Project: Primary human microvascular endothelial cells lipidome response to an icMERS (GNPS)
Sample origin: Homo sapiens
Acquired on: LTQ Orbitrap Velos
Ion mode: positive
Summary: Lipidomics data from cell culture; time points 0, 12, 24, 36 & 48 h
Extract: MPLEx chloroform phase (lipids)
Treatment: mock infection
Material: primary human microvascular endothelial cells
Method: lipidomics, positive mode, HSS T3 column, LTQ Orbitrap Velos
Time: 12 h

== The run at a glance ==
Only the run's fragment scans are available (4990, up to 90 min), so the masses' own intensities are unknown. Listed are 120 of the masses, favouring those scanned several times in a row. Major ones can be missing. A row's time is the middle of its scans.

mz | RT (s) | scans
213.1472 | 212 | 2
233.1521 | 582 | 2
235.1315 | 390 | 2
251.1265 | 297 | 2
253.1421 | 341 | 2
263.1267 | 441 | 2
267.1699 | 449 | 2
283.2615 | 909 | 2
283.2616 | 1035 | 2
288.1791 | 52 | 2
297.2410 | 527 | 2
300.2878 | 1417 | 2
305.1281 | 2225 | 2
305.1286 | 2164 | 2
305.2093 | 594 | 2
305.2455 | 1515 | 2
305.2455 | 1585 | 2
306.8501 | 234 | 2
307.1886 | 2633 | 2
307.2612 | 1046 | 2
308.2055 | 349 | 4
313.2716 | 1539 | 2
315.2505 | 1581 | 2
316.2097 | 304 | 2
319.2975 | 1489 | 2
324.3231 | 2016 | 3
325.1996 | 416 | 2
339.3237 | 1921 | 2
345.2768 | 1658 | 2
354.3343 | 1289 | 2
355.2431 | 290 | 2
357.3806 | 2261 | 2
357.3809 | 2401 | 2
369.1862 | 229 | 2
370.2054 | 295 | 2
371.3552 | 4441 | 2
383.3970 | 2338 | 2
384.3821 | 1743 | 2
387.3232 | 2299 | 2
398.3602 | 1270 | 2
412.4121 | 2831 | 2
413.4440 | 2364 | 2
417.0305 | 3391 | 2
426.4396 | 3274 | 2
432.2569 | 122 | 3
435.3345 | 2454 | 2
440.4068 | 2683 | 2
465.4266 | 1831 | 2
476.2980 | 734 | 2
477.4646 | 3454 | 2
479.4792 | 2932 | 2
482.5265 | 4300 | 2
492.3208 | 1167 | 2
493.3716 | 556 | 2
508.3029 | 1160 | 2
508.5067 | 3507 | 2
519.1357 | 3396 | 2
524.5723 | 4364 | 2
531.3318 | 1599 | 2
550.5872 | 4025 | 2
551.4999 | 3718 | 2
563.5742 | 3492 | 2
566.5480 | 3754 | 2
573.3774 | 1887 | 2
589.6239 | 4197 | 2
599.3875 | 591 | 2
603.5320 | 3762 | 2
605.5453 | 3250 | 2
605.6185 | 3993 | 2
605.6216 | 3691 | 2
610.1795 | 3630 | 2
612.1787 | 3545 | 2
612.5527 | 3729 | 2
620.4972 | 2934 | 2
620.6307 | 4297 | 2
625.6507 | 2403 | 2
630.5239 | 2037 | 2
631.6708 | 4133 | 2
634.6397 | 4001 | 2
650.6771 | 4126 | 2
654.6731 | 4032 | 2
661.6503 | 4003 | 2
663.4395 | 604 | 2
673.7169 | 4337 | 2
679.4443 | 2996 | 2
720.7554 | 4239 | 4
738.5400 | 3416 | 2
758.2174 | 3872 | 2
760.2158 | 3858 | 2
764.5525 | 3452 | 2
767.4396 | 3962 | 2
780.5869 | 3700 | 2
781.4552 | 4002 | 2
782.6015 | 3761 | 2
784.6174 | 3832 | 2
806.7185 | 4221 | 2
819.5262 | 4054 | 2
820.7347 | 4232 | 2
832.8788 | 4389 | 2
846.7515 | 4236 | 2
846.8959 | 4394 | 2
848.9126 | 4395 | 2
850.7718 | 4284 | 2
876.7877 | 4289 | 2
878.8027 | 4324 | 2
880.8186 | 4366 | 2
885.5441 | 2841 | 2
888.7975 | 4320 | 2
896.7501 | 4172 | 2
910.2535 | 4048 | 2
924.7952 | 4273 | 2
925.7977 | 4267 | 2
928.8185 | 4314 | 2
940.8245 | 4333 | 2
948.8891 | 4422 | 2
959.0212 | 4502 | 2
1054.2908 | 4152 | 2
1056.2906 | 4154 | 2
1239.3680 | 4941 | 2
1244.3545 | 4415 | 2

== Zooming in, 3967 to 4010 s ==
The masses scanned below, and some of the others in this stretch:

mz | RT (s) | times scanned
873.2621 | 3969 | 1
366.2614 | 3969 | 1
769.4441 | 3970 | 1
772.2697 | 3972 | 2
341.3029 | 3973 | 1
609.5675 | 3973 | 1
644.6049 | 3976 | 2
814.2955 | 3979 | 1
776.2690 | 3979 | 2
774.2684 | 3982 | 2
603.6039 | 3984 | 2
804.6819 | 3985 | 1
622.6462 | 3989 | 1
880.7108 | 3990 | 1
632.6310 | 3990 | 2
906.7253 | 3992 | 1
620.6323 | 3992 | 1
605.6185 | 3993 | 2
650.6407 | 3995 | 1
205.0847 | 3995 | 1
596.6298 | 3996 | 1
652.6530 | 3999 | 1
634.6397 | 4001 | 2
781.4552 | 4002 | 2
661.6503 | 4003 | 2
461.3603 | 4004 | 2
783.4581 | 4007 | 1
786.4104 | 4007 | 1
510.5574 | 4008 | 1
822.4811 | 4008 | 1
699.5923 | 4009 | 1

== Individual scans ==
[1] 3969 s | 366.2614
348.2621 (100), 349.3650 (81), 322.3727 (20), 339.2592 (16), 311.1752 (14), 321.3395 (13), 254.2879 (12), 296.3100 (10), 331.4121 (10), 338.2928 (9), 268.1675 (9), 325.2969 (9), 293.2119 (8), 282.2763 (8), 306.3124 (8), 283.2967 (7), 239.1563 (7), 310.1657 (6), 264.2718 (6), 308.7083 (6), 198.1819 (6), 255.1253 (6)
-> Tentative composition C21H36NO4+.

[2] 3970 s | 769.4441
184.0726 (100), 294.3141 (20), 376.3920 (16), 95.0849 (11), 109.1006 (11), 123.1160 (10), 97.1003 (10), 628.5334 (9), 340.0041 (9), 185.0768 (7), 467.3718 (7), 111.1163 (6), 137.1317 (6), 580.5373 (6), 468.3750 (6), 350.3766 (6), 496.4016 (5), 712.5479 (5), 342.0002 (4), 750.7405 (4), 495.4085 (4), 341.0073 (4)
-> Low-mass fragments fit 137.1317 C10H17+, 123.1160 C9H15+, 111.1163 C8H15+, 109.1006 C8H13+, 97.1003 C7H13+, 95.0849 C7H11+.

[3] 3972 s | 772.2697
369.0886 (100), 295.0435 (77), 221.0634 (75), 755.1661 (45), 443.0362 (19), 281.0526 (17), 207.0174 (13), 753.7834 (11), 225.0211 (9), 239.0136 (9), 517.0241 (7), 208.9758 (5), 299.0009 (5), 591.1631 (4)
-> Reads as siloxane background ion. A better scan would help confirm this.

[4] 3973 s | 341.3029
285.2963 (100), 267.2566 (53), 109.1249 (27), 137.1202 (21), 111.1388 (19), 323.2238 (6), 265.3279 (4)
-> Tentative composition C21H41O3+. A better scan would help confirm this.

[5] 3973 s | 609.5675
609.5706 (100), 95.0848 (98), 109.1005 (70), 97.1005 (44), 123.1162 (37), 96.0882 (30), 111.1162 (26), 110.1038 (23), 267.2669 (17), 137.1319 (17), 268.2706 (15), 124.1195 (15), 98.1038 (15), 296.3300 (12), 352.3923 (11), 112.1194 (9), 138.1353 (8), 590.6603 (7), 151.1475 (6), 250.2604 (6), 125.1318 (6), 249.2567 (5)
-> Tentative composition C39H75O4+. What was isolated is the M+2 isotope of that ion.

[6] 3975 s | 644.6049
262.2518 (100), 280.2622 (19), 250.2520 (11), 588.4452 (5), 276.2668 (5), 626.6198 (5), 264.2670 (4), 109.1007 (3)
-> Tentative formulas, best first: C41H78N3O2+ 0.18.

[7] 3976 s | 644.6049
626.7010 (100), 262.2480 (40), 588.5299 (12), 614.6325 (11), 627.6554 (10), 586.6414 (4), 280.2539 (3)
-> Reads as inorganic or metal-containing ion.

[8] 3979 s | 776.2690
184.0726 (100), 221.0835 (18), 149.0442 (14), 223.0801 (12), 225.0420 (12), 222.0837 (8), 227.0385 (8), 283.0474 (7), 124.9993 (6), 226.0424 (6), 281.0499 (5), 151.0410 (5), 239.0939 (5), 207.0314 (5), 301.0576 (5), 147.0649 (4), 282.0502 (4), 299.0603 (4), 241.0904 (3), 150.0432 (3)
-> Reads as siloxane background ion. A better scan would help confirm this.

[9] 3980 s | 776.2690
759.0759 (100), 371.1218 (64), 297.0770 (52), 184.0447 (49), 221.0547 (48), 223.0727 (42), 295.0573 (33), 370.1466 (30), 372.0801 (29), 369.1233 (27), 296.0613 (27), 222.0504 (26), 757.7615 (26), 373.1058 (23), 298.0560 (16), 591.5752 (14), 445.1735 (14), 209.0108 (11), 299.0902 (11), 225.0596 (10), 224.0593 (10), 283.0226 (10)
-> Reads as siloxane background ion. A better scan would help confirm this.

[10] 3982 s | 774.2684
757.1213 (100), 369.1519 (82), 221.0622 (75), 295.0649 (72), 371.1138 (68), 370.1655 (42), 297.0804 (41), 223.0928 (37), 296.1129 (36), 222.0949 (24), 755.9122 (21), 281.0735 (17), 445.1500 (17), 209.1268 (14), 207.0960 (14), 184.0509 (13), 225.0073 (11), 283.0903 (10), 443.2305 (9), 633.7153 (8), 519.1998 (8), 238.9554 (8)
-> Reads as siloxane background ion. A better scan would help confirm this.

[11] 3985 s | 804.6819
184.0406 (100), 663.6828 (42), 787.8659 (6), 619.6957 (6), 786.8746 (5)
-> Tentative composition C46H95NO7P+. A better scan would help confirm this.

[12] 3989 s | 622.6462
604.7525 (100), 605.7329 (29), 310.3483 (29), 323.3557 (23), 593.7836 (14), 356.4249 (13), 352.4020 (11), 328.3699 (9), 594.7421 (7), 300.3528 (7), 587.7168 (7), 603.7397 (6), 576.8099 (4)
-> Tentative composition C41H84NO2+. A better scan would help confirm this.

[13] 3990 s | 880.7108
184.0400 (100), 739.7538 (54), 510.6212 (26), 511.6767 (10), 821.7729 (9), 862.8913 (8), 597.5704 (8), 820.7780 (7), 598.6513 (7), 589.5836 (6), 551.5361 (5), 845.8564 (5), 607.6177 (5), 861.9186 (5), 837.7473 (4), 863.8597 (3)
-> Tentative composition C52H99NO7P+. A better scan would help confirm this.

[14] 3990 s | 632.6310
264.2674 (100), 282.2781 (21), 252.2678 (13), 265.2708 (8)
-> ceramide; Cer 18:1;O2/24:0; C42H83NO3; [M+H-H2O]+. Double-bond positions are not determined.
Fragment ions:
282.2781 C18H36NO+
264.2674 C18H34N+
252.2678 C17H34N+

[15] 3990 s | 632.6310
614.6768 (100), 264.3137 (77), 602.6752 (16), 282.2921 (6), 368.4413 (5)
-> Reads as inorganic or metal-containing ion.

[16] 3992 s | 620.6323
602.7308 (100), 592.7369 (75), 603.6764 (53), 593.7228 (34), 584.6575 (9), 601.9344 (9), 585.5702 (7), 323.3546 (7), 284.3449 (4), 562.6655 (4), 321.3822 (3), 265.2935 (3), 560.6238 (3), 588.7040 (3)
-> Reads as inorganic or metal-containing ion.

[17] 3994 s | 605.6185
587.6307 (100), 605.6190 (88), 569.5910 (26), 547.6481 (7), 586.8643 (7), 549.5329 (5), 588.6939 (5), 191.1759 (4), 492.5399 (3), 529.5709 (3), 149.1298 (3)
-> Reads as inorganic or metal-containing ion.

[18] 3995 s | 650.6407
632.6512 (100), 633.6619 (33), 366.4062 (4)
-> Tentative composition C42H84NO3+.

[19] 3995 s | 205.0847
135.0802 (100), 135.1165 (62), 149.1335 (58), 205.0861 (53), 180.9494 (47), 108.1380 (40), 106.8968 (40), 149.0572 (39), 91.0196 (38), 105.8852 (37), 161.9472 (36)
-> Tentative composition C12H13O3+.

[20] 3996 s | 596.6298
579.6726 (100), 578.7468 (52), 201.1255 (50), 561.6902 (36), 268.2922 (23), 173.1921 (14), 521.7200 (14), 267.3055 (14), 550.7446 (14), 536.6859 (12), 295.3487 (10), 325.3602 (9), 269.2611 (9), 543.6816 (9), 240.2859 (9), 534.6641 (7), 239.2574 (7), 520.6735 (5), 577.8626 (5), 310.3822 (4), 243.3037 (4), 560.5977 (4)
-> Tentative composition C39H82NO2+. A better scan would help confirm this.

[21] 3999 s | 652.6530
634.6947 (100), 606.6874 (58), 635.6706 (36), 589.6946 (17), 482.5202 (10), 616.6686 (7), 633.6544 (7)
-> Reads as inorganic or metal-containing ion.

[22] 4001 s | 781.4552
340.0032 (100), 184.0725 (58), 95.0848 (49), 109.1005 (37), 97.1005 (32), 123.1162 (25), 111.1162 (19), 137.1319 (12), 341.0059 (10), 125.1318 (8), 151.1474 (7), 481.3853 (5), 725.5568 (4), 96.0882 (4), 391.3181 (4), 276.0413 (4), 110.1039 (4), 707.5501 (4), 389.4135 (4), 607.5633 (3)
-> Low-mass fragments fit 151.1474 C11H19+, 137.1319 C10H17+, 125.1318 C9H17+, 123.1162 C9H15+, 111.1162 C8H15+, 109.1005 C8H13+, 97.1005 C7H13+, 95.0848 C7H11+.

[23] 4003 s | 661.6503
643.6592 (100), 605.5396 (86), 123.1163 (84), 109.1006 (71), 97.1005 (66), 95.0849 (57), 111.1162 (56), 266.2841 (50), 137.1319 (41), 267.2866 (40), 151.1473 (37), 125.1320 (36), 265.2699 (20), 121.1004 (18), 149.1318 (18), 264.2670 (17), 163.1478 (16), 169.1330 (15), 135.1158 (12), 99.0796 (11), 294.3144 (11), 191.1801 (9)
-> Low-mass fragments fit 169.1330 C9H17N2O+, 163.1478 C12H19+, 151.1473 C11H19+, 149.1318 C11H17+, 137.1319 C10H17+, 135.1158 C10H15+, 125.1320 C9H17+, 123.1163 C9H15+, 121.1004 C9H13+, 111.1162 C8H15+, 109.1006 C8H13+, 97.1005 C7H13+, 95.0849 C7H11+.

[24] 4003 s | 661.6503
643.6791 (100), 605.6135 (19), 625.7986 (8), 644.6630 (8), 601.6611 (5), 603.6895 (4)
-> Reads as inorganic or metal-containing ion.

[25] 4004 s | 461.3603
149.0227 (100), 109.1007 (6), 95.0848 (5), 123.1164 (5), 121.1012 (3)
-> Ion formula C29H49O4+; adduct and structure open. Class: Benzene and substituted derivatives.
Fragment ions:
149.0227 C8H5O3+
123.1164 C9H15+
109.1007 C8H13+
95.0848 C7H11+

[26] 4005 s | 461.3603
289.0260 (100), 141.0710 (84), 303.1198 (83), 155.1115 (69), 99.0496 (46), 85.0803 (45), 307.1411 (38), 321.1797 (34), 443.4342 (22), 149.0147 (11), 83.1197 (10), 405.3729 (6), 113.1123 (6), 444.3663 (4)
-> Ion formula C29H49O4+; adduct and structure open. A better scan would help confirm this. Much of the strong signal is not assigned to this ion.

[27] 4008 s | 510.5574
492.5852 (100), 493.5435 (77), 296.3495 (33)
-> Ion formula C34H72NO+; adduct and structure open. A better scan would help confirm this.

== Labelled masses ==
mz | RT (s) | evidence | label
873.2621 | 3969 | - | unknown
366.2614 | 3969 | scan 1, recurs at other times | tentatively C21H36NO4+ (perhaps background, or a peak's tail)
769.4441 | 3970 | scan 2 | unknown
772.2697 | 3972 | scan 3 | probably a siloxane background ion
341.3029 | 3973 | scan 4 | tentatively C21H41O3+
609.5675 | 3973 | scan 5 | perhaps an isotope peak of C39H75O4+
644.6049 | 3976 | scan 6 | unknown
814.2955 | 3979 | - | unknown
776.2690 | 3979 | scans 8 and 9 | probably a siloxane background ion
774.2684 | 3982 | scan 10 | probably a siloxane background ion
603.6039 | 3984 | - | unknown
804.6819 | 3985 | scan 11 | tentatively C46H95NO7P+
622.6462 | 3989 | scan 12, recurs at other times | tentatively C41H84NO2+ (perhaps background, or a peak's tail)
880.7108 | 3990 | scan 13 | tentatively C52H99NO7P+
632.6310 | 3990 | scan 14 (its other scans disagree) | Cer 18:1;O2/24:0, C42H83NO3 [M+H-H2O]+
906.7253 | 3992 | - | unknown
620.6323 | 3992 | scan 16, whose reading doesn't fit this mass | unknown
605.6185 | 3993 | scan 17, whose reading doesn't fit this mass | unknown
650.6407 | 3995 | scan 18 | tentatively C42H84NO3+
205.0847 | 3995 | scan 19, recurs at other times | tentatively C12H13O3+ (perhaps background, or a peak's tail)
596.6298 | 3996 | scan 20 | tentatively C39H82NO2+
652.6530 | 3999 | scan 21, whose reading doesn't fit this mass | unknown
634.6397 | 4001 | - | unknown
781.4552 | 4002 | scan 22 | unknown
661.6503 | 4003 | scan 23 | unknown
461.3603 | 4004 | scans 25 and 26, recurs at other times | C29H49O4+ (perhaps background, or a peak's tail)
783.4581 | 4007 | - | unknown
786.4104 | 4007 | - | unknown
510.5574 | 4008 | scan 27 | probably C34H72NO+
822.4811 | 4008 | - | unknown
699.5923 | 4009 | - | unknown